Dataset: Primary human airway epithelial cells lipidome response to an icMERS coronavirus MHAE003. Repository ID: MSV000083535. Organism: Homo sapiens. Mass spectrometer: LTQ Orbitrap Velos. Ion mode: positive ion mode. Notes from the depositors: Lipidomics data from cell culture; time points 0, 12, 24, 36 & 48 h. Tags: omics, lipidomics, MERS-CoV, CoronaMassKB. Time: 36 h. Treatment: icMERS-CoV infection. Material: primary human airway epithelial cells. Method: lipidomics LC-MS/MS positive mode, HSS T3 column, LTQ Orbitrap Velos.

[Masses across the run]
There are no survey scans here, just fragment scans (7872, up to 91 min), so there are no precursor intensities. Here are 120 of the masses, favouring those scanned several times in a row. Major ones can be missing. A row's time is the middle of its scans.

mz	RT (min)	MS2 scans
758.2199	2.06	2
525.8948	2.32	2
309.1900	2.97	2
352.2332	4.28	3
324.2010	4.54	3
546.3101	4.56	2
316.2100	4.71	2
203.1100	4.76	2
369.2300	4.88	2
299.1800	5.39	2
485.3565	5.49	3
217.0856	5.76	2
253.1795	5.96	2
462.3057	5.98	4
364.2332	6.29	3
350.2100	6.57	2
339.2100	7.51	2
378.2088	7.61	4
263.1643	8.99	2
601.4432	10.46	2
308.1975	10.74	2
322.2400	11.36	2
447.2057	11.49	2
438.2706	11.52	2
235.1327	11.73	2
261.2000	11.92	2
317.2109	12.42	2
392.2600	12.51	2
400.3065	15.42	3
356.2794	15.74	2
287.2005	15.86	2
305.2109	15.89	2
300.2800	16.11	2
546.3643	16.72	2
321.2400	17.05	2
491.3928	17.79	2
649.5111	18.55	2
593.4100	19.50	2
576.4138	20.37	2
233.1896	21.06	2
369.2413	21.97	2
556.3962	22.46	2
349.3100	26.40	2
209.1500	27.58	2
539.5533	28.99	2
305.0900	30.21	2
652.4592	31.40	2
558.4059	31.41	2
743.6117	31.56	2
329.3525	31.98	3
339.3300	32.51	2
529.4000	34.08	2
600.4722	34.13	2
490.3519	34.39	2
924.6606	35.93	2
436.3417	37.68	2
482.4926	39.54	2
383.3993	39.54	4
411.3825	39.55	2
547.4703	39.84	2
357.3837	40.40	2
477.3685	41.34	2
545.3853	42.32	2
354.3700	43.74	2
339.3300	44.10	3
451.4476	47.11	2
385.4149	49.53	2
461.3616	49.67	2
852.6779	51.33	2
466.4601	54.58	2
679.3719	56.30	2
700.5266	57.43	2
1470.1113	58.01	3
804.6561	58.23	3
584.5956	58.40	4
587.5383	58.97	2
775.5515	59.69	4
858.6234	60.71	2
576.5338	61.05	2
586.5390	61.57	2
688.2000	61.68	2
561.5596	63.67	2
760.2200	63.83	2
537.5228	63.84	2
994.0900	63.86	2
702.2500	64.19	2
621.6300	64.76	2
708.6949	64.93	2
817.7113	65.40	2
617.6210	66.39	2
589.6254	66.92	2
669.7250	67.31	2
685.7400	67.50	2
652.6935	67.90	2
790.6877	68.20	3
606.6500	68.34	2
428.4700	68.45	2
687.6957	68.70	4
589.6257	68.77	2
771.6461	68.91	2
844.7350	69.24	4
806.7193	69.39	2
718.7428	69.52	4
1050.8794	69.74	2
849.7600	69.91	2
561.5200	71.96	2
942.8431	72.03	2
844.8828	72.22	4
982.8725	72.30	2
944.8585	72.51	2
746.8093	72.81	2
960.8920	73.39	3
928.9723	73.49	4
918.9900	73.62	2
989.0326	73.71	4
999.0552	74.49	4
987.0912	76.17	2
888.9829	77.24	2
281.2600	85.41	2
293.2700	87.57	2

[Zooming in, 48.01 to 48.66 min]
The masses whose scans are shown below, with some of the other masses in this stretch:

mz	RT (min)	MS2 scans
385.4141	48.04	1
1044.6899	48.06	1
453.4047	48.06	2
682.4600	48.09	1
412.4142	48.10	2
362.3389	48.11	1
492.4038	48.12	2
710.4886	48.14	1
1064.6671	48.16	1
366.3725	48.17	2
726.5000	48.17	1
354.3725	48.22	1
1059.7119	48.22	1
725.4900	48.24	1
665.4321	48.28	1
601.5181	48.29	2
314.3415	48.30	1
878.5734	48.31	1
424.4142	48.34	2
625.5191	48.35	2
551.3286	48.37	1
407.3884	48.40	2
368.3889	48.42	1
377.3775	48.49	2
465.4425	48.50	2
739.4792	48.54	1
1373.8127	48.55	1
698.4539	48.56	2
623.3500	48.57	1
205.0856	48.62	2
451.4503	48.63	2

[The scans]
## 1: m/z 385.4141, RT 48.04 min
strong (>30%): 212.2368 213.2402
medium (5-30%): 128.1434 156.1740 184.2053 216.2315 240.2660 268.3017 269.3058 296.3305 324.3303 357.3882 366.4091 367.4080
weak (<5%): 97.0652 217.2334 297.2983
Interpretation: Small ions: 156.1740 C10H22N+, 128.1434 C8H18N+. No formula scored well. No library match.

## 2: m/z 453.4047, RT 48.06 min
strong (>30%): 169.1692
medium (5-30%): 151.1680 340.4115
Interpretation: Ion C27H53N2O3+, likely [M+H]+ of C27H52N2O3; structure open. A better scan would help confirm this.

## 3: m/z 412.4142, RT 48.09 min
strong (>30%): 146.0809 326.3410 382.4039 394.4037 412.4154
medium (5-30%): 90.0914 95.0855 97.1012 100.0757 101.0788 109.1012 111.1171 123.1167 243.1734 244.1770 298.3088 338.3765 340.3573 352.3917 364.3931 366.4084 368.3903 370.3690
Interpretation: Mass differences fit H2O to 394.4037, CH2O to 382.4039. Ion C26H54NO2+, likely [M+H]+ of C26H53NO2; structure open.

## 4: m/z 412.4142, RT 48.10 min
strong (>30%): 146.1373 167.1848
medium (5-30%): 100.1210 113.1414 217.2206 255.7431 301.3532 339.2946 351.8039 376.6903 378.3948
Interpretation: Ion formula probably C26H54NO2+. Much of the strong signal is not assigned to this ion.

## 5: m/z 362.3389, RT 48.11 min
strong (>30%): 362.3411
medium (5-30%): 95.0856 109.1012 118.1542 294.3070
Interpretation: Assigned ions: 109.1012 C8H13+, 95.0856 C7H11+. Ion formula probably C24H44NO+.

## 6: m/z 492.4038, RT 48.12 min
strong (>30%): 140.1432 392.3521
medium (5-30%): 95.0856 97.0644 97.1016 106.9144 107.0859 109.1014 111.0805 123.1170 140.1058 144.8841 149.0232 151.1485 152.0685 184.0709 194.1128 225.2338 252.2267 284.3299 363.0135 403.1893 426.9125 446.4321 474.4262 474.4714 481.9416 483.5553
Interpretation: Ion formula probably C30H54NO4+.

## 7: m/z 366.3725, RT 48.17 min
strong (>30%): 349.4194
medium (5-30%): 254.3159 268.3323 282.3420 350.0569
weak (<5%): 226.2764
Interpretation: The ion is C24H48NO+. A better scan would help confirm this. Much of the strong signal is not assigned to this ion.

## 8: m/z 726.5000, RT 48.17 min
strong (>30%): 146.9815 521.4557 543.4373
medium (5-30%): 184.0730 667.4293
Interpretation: Ion C38H74NNaO8P+, likely [M+Na]+ of C38H74NO8P; structure open. Class: Glycerophospholipids.

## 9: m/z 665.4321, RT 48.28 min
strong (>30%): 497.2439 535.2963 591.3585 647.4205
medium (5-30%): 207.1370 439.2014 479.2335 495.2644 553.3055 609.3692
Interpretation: Mass differences fit H2O to 647.4205. Tentative formulas, best first: C43H57N2O4+, score 0.10. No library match.

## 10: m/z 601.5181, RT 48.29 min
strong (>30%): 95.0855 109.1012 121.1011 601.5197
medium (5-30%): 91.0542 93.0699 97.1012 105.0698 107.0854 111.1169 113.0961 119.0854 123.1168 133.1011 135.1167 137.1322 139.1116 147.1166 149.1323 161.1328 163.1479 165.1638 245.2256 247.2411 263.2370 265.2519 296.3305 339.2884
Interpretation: Ion C39H69O4+, likely [M+H-H2O]+ of C39H70O5; structure open.

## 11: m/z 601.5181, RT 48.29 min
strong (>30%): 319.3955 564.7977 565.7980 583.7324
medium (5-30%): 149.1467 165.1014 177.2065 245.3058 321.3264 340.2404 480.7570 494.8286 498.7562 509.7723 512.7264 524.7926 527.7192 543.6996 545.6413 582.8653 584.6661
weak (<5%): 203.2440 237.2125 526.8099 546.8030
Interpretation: Ion formula probably C39H69O4+. A better scan would help confirm this.

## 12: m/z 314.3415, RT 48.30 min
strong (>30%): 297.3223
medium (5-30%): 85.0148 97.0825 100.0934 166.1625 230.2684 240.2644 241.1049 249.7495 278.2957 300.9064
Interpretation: Ion formula probably C20H44NO+. A better scan would help confirm this. Much of the strong signal is not assigned to this ion.

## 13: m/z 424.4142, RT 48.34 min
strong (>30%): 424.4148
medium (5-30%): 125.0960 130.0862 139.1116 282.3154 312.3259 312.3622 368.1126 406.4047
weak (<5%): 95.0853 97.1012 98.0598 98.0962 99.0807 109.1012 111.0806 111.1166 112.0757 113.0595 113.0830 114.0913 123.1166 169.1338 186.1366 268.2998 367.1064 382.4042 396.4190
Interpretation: Mass differences fit H2O to 406.4047, CO to 396.4190, C2H2O to 382.4042. Ion formula probably C27H54NO2+. A better scan would help confirm this.

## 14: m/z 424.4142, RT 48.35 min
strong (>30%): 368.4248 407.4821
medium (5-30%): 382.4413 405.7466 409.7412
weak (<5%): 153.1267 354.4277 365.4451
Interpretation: Ion formula probably C27H54NO2+. A better scan would help confirm this. Much of the strong signal is not assigned to this ion.

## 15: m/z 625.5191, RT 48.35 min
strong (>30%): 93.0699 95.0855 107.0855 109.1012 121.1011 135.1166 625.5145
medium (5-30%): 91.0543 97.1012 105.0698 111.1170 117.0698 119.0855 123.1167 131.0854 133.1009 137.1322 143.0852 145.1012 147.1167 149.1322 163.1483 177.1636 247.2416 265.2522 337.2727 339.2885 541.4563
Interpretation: Ion C41H69O4+, likely [M+H-H2O]+ of C41H70O5; structure open. Class: Glycerolipids.

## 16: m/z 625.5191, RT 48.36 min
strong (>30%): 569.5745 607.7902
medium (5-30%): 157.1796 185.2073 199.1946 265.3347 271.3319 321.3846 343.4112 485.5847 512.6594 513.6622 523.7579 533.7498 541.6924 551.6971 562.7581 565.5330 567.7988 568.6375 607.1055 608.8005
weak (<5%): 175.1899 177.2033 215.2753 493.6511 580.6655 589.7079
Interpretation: The ion is C41H69O4+. A better scan would help confirm this.

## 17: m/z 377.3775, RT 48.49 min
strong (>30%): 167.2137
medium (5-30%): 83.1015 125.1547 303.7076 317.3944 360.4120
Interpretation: Ion formula probably C26H49O+. A better scan would help confirm this. Much of the strong signal is not assigned to this ion.

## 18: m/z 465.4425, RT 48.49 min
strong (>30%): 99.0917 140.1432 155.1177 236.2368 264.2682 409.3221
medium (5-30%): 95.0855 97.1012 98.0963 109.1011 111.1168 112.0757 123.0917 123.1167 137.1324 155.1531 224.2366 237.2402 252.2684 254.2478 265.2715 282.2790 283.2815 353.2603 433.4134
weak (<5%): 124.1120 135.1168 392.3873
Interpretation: Small ions: 140.1432 C9H18N+, 123.1167 C9H15+, 123.0917 C7H11N2+, 109.1011 C8H13+, 99.0917 C5H11N2+. No formula scored well. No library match.

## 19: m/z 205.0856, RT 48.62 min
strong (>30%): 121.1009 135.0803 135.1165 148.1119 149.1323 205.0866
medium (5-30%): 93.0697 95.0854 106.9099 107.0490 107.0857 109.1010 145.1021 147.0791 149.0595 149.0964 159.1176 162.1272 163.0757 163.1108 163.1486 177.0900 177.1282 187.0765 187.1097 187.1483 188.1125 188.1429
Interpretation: Mass differences fit H2O to 187.0765. The ion is C12H13O3+.

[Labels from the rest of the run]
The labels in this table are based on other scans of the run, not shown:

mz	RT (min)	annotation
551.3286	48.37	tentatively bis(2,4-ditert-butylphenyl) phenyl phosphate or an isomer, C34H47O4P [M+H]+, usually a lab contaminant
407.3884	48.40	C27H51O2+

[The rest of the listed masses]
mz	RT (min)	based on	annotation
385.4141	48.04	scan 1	not assigned
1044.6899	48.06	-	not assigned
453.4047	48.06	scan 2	probably C27H52N2O3 [M+H]+
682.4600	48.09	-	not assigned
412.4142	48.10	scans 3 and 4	probably C26H53NO2 [M+H]+
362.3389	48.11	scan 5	tentatively C24H44NO+
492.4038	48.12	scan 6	tentatively C30H54NO4+
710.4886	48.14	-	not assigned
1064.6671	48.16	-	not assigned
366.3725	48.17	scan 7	probably C24H48NO+ (the spectrum may be mixed)
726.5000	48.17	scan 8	probably C38H74NO8P [M+Na]+
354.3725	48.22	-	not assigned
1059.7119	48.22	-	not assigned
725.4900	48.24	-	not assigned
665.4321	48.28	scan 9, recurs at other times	not assigned (perhaps background, or a peak's tail)
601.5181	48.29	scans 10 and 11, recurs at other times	probably C39H70O5 [M+H-H2O]+ (perhaps background, or a peak's tail)
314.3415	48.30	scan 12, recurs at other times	tentatively C20H44NO+ (the spectrum may be mixed) (perhaps background, or a peak's tail)
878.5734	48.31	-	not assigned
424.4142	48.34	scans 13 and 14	tentatively C27H54NO2+
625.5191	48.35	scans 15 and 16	probably C41H70O5 [M+H-H2O]+
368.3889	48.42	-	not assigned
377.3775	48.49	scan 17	tentatively C26H49O+ (the spectrum may be mixed)
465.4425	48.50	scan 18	not assigned
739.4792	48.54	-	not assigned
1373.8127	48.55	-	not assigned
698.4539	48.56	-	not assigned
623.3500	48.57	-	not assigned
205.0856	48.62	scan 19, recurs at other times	probably C12H13O3+ (perhaps background, or a peak's tail)
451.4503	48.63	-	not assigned